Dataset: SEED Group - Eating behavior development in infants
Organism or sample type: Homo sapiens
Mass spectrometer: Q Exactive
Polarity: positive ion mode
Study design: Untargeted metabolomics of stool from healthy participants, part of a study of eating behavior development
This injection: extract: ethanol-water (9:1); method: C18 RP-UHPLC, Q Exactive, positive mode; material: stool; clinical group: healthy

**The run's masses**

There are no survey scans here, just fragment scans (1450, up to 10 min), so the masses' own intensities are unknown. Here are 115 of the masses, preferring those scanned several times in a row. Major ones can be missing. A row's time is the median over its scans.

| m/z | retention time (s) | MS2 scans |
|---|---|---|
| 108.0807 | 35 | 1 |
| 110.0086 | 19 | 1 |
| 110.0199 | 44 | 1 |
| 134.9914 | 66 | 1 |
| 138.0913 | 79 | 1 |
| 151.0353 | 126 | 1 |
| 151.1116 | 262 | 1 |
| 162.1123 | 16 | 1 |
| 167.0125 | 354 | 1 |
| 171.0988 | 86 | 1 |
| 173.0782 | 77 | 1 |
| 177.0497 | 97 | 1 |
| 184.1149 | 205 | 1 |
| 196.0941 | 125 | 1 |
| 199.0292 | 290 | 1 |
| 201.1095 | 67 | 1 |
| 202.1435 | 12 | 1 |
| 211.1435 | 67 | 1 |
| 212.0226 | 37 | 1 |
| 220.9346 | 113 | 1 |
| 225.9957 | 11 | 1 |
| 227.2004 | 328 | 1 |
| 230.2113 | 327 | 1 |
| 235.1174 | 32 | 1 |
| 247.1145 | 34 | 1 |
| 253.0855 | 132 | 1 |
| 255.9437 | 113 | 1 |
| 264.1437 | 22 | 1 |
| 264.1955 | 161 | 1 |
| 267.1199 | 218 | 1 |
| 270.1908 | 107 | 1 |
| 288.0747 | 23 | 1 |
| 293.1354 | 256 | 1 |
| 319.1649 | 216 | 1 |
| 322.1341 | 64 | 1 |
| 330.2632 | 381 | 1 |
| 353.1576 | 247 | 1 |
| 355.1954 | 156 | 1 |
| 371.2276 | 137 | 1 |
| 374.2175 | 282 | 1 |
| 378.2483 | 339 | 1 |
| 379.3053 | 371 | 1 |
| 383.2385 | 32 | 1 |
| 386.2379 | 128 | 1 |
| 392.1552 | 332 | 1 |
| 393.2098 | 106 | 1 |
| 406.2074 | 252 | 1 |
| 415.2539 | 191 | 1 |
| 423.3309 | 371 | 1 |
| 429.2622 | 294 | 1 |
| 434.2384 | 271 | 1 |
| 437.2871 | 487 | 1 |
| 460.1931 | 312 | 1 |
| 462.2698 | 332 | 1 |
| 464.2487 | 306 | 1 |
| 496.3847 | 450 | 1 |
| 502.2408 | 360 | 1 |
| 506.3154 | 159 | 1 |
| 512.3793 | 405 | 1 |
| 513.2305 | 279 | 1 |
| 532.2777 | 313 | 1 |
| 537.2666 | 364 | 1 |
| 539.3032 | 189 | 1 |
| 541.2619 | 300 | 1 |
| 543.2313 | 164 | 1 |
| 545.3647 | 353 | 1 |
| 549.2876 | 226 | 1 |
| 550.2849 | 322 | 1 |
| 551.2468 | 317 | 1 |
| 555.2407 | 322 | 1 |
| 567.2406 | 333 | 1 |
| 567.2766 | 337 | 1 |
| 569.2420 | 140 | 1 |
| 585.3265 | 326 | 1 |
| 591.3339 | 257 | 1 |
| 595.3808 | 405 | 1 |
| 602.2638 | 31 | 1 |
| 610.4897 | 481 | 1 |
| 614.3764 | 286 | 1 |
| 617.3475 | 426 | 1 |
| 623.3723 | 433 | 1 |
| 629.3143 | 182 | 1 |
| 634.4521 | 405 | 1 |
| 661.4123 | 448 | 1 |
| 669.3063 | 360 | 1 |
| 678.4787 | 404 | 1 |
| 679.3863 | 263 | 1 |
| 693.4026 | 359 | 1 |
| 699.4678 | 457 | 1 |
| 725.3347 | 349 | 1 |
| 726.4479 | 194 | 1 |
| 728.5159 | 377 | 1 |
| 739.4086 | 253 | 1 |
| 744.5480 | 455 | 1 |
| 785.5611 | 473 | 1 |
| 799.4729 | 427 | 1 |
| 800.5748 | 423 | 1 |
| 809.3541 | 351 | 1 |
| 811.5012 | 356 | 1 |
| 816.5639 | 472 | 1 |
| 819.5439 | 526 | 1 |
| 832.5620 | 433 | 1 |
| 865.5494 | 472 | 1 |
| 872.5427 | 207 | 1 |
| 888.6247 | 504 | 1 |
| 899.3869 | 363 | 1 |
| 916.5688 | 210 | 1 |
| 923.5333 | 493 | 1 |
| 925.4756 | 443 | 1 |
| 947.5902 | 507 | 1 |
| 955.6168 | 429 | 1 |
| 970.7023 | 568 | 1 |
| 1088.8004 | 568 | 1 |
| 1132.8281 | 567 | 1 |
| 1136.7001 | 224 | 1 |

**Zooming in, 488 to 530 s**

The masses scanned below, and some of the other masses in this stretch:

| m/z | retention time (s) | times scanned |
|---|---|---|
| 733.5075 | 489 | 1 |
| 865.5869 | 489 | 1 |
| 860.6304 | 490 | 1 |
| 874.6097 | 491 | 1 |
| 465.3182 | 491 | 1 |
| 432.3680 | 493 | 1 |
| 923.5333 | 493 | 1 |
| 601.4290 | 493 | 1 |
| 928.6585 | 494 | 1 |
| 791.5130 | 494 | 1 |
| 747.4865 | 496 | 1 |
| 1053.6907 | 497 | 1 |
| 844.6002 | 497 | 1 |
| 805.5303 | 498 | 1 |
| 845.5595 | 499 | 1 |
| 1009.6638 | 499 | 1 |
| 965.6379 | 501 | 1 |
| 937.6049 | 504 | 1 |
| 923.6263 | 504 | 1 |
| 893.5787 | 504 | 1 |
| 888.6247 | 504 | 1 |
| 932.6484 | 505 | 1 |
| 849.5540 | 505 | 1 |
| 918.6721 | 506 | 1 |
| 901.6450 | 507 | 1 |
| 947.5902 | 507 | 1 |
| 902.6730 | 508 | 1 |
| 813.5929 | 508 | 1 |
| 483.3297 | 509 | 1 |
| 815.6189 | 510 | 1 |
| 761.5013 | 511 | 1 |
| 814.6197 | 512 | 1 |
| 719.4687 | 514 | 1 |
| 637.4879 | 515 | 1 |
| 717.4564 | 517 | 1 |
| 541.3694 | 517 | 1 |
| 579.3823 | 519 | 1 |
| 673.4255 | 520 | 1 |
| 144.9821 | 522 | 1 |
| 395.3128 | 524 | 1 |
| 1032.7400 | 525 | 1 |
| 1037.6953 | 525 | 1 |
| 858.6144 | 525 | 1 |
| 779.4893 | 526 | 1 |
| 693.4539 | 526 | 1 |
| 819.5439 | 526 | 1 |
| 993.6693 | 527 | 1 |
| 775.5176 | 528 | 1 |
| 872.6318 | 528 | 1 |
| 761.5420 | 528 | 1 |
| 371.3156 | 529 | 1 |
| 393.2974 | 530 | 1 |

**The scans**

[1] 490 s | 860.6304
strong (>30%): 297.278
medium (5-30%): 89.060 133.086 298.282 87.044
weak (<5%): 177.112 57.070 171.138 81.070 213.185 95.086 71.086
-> Likely formula C43H86O15 ([M+NH4]+, ion C43H90NO15+).
Assigned peaks:
m/z 297.278 C19H37O2+
m/z 89.060 C4H9O2+
m/z 87.044 C4H7O2+
Chance of each structure for C43H86O15 [M+NH4]+:
CCCCCCCCCCCCCCCCC(=O)OCCOCCOCCOCCOCCOCCOCCOCCOCCOCCOCCOCCOCCO (in silico) 0.18
not listed 0.82

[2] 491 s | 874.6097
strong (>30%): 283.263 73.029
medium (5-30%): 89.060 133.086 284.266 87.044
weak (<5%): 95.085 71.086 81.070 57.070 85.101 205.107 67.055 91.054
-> Small ions: 89.060 C4H9O2+, 87.044 C4H7O2+, 73.029 C3H5O2+.

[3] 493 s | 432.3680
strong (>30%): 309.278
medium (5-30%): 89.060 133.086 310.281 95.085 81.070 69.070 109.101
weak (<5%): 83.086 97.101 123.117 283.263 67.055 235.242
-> Ion formula C24H50NO5+; adduct and structure open. Much of the strong signal is not assigned to this ion.

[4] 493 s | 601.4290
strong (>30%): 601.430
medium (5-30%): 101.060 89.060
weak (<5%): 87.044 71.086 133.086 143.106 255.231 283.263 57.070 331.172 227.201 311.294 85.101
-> Ion formula probably C31H62NaO9+.
Assigned peaks:
m/z 601.430 C31H62NaO9+ precursor
m/z 331.172 C14H28NaO7+
m/z 311.294 C20H39O2+
m/z 283.263 C18H35O2+
m/z 255.231 C16H31O2+
m/z 227.201 C14H27O2+
m/z 143.106 C8H15O2+
m/z 101.060 C5H9O2+
m/z 87.044 C4H7O2+
m/z 85.101 C6H13+
m/z 71.086 C5H11+
m/z 57.070 C4H9+

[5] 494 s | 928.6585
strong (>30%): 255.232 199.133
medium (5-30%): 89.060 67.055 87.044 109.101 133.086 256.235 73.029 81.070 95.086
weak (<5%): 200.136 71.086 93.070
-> Small ions: 109.101 C8H13+, 95.086 C7H11+, 89.060 C4H9O2+, 87.044 C4H7O2+, 81.070 C6H9+, 73.029 C3H5O2+, 67.055 C5H7+.

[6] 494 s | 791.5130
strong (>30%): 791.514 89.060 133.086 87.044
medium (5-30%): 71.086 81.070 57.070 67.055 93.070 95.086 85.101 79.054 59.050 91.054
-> Small ions: 95.086 C7H11+, 93.070 C7H9+, 91.054 C7H7+, 89.060 C4H9O2+, 87.044 C4H7O2+, 85.101 C6H13+, 81.070 C6H9+, 79.054 C6H7+, 71.086 C5H11+, 67.055 C5H7+, 59.050 C3H7O+, 57.070 C4H9+. Commonly read as 89.060 (polyethylene glycol unit), though other structures fit.

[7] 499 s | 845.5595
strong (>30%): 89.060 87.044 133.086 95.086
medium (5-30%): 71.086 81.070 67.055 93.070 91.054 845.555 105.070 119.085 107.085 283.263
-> Ion formula probably C43H82NaO14+. This ion alone may not settle the call.
Assigned peaks:
m/z 845.555 C43H82NaO14+ precursor
m/z 283.263 C18H35O2+
m/z 119.085 C9H11+
m/z 107.085 C8H11+
m/z 105.070 C8H9+
m/z 95.086 C7H11+
m/z 93.070 C7H9+
m/z 91.054 C7H7+
m/z 89.060 C4H9O2+
m/z 87.044 C4H7O2+
m/z 81.070 C6H9+
m/z 71.086 C5H11+
m/z 67.055 C5H7+

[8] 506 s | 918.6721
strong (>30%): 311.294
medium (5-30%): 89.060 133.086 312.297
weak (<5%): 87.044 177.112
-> Likely CCCCCCCCCCCCCCCCCC(=O)OCCOCCOCCOCCOCCOCCOCCOCCOCCOCCOCCOCCOCCOCCO or a close isomer (C46H92O16, [M+NH4]+).
Assigned peaks:
m/z 311.294 C20H39O2+
m/z 89.060 C4H9O2+
m/z 87.044 C4H7O2+

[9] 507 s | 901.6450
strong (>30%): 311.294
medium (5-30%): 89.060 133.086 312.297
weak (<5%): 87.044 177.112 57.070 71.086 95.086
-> Appears at about the same time as scan 8, and together they fit one molecule, C46H92O16, as [M+NH4]+ there and [M+H]+ here. That would make the ion C46H93O16+.
Assigned peaks:
m/z 311.294 C20H39O2+
m/z 89.060 C4H9O2+
m/z 87.044 C4H7O2+
Chance of each structure for C46H92O16 [M+H]+:
CCCCCCCCCCCCCCCCCC(=O)OCCOCCOCCOCCOCCOCCOCCOCCOCCOCCOCCOCCOCCOCCO 0.49
not listed 0.51

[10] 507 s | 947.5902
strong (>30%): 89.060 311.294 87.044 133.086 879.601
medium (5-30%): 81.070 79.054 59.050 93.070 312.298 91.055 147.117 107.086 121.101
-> Small ions: 147.117 C11H15+, 121.101 C9H13+, 107.086 C8H11+, 93.070 C7H9+, 91.055 C7H7+, 89.060 C4H9O2+, 87.044 C4H7O2+, 81.070 C6H9+, 79.054 C6H7+, 59.050 C3H7O+. Commonly read as 91.055 (benzyl or tropylium), 89.060 (polyethylene glycol unit), though other structures fit.

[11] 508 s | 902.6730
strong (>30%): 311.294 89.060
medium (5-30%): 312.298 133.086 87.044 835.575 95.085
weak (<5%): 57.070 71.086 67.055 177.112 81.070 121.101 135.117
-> Ion formula probably C46H96NO15+. This scan alone may not settle the call.
Assigned peaks:
m/z 311.294 C20H39O2+
m/z 177.112 C8H17O4+
m/z 95.085 C7H11+
m/z 89.060 C4H9O2+
m/z 87.044 C4H7O2+
m/z 81.070 C6H9+
m/z 71.086 C5H11+
m/z 67.055 C5H7+
m/z 57.070 C4H9+

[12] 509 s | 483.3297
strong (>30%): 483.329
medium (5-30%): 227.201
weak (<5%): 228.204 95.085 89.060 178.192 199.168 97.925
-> Small ions: 95.085 C7H11+, 89.060 C4H9O2+.

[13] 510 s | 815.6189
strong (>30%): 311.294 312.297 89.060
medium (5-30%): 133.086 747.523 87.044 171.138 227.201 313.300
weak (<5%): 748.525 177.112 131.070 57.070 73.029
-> Small ions: 171.138 C10H19O2+, 89.060 C4H9O2+, 87.044 C4H7O2+. Commonly read as 89.060 (polyethylene glycol unit), though other structures fit.

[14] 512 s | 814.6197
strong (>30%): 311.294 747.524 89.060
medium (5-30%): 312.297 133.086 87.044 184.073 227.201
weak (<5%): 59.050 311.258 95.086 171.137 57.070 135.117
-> Small ions: 89.060 C4H9O2+, 87.044 C4H7O2+. Commonly read as 89.060 (polyethylene glycol unit), though other structures fit.

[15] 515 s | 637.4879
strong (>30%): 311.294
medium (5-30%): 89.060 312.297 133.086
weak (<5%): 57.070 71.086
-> Tentatively CCCCCCCCCCCCCCCCCC(=O)OCCOCCOCCOCCOCCOCCOCCOCCO or a related isomer (C34H68O10, [M+H]+). Likely class: Fatty Acyls.
Assigned peaks:
m/z 311.294 C20H39O2+

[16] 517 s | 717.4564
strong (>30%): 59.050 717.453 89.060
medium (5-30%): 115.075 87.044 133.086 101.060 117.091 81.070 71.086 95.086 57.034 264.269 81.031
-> Candidate ion formulas, none certain: C41H65O10+, score 0.78. If right, neutral C41H64O10, [M+H]+. Under C41H65O10+: assigned product ions: 117.091 C6H13O2+, 115.075 C6H11O2+, 101.060 C5H9O2+, 95.086 C7H11+, 87.044 C4H7O2+, 81.070 C6H9+, 71.086 C5H11+, 59.050 C3H7O+, 57.034 C3H5O+.

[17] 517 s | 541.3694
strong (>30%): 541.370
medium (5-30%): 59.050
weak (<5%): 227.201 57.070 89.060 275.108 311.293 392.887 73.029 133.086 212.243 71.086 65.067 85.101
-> Tentatively CCCCCCCCCCCCCCCCCC(=O)OCCOCCOCCOCCOCC(=O)O or a related isomer (C28H54O8, [M+Na]+). This scan alone may not settle the call.
Assigned peaks:
m/z 541.370 C28H54NaO8+ precursor
m/z 311.293 C20H39O2+
m/z 227.201 C14H27O2+
m/z 85.101 C6H13+
m/z 73.029 C3H5O2+
m/z 71.086 C5H11+
m/z 59.050 C3H7O+
m/z 57.070 C4H9+

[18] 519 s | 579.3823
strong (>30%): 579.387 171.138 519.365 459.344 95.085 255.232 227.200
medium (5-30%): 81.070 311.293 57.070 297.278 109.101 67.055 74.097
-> Small ions: 171.138 C10H19O2+, 109.101 C8H13+, 95.085 C7H11+, 81.070 C6H9+, 74.097 C4H12N+, 67.055 C5H7+, 57.070 C4H9+.

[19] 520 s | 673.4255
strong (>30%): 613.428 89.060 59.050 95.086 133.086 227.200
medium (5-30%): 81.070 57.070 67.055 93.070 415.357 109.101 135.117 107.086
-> Small ions: 135.117 C10H15+, 109.101 C8H13+, 107.086 C8H11+, 95.086 C7H11+, 93.070 C7H9+, 89.060 C4H9O2+, 81.070 C6H9+, 67.055 C5H7+, 59.050 C3H7O+, 57.070 C4H9+. Commonly read as 89.060 (polyethylene glycol unit), though other structures fit.

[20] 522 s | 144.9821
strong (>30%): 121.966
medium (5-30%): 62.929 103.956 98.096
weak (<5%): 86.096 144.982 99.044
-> Likely inorganic or metal-containing ion.

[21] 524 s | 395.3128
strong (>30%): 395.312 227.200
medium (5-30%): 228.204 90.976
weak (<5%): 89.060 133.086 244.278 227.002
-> Likely 2-(2-hydroxyethoxy)ethyl octadecanoate, CCCCCCCCCCCCCCCCCC(=O)OCCOCCO or a close isomer (C22H44O4, [M+Na]+). This ion alone may not settle the call.
Assigned peaks:
m/z 395.312 C22H44NaO4+ precursor
m/z 227.200 C14H27O2+

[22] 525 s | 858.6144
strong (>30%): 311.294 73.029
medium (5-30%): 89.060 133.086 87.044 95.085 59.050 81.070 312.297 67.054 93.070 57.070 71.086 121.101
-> Small ions: 121.101 C9H13+, 95.085 C7H11+, 93.070 C7H9+, 89.060 C4H9O2+, 87.044 C4H7O2+, 81.070 C6H9+, 73.029 C3H5O2+, 71.086 C5H11+, 67.054 C5H7+, 59.050 C3H7O+, 57.070 C4H9+. Commonly read as 89.060 (polyethylene glycol unit), though other structures fit.

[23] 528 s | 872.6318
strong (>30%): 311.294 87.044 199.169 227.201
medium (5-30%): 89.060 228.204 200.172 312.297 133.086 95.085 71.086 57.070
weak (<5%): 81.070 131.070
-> Ion formula probably C44H90NO15+.
Assigned peaks:
m/z 311.294 C20H39O2+
m/z 227.201 C14H27O2+
m/z 199.169 C12H23O2+
m/z 131.070 C6H11O3+
m/z 95.085 C7H11+
m/z 89.060 C4H9O2+
m/z 87.044 C4H7O2+
m/z 81.070 C6H9+
m/z 71.086 C5H11+
m/z 57.070 C4H9+
Chance of each structure for C44H86O15 [M+NH4]+:
CCCCCCCCCCCCCCCCCC(=O)OCCOCCOCCOCCOCCOCCOCCOCCOCCOCCOCCOCCOC(C)=O 0.43
not listed 0.57

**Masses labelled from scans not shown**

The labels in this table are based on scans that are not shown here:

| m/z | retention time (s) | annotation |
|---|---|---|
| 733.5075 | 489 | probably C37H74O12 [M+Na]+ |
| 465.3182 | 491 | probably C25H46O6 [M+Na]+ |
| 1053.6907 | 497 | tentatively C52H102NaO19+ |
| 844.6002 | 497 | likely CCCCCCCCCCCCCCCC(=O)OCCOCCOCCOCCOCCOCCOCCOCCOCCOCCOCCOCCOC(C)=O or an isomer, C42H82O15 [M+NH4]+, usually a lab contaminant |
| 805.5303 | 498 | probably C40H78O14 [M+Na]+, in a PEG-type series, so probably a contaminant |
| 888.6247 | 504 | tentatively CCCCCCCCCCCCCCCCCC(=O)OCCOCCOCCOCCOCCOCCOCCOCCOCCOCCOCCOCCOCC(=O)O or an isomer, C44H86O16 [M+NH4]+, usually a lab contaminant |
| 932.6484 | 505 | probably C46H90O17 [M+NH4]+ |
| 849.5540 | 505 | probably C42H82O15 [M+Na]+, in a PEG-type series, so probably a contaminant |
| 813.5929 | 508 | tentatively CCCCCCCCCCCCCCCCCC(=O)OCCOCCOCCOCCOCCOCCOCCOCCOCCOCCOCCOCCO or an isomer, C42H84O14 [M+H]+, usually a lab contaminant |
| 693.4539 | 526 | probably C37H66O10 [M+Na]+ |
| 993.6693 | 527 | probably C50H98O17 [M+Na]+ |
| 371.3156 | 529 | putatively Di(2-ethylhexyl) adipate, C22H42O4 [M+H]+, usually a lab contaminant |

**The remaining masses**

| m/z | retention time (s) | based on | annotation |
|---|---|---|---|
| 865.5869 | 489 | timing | probably [M+Na]+ of the molecule that gives 860.6304 (C43H86O15) |
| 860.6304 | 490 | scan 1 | probably C43H86O15 [M+NH4]+ |
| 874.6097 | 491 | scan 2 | unknown |
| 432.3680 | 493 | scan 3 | probably C24H50NO5+ (the spectrum may be mixed) |
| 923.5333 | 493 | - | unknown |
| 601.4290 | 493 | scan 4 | tentatively C31H62NaO9+ |
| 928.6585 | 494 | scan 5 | unknown |
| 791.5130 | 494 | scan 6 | unknown |
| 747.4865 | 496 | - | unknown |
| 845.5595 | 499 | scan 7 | tentatively C43H82NaO14+ |
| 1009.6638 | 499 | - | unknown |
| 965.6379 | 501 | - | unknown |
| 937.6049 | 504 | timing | probably [M+Na]+ of the molecule that gives 932.6484 (C46H90O17) |
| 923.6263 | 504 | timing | probably [M+Na]+ of the molecule that gives 918.6721 (C46H92O16), usually a lab contaminant |
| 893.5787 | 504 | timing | probably [M+Na]+ of the molecule that gives 888.6247 (C44H86O16), usually a lab contaminant |
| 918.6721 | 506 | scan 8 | likely CCCCCCCCCCCCCCCCCC(=O)OCCOCCOCCOCCOCCOCCOCCOCCOCCOCCOCCOCCOCCOCCO or an isomer, C46H92O16 [M+NH4]+, usually a lab contaminant |
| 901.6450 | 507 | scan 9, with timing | probably [M+H]+ of the molecule that gives 918.6721 (C46H92O16), usually a lab contaminant |
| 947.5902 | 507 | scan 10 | unknown |
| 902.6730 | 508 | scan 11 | tentatively C46H96NO15+ |
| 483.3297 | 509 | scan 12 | unknown |
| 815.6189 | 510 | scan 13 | unknown |
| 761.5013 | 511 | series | likely an ethoxylated polymer, one of a series 44.026 Da apart in neutral mass |
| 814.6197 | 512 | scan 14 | unknown |
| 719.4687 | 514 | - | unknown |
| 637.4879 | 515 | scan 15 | tentatively CCCCCCCCCCCCCCCCCC(=O)OCCOCCOCCOCCOCCOCCOCCOCCO or an isomer, C34H68O10 [M+H]+, usually a lab contaminant |
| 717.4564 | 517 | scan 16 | unknown |
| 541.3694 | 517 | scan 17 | tentatively CCCCCCCCCCCCCCCCCC(=O)OCCOCCOCCOCCOCC(=O)O or an isomer, C28H54O8 [M+Na]+, usually a lab contaminant |
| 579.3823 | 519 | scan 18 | unknown |
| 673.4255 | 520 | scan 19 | unknown |
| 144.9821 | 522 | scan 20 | probably an inorganic or metal-containing ion |
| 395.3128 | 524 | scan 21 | likely 2-(2-hydroxyethoxy)ethyl octadecanoate or an isomer, C22H44O4 [M+Na]+, usually a lab contaminant |
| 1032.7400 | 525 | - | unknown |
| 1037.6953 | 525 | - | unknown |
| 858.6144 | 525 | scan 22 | unknown |
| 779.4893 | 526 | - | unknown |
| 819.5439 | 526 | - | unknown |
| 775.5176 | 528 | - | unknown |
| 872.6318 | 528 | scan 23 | tentatively C44H90NO15+ |
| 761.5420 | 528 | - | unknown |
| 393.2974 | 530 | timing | probably [M+Na]+ of the molecule that gives 371.3156 (putatively Di(2-ethylhexyl) adipate), usually a lab contaminant |

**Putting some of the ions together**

- At 490 s, 2 masses probably come from one molecule, C43H86O15: 860.6304 [M+NH4]+ and 865.5869 [M+Na]+.
- At 504 s, 2 masses probably come from one molecule, tentatively CCCCCCCCCCCCCCCCCC(=O)OCCOCCOCCOCCOCCOCCOCCOCCOCCOCCOCCOCCOCC(=O)O or an isomer (C44H86O16), usually a lab contaminant: 888.6247 [M+NH4]+ and 893.5787 [M+Na]+.
- At 505 s, 2 masses probably come from one molecule, C46H90O17: 932.6484 [M+NH4]+ and 937.6049 [M+Na]+.
- At 506 s, 3 masses probably come from one molecule, likely CCCCCCCCCCCCCCCCCC(=O)OCCOCCOCCOCCOCCOCCOCCOCCOCCOCCOCCOCCOCCOCCO or an isomer (C46H92O16), usually a lab contaminant: 918.6721 [M+NH4]+, 901.6450 [M+H]+ and 923.6263 [M+Na]+.
- At 529 s, 2 masses probably come from one molecule, putatively Di(2-ethylhexyl) adipate (C22H42O4), usually a lab contaminant: 371.3156 [M+H]+ and 393.2974 [M+Na]+.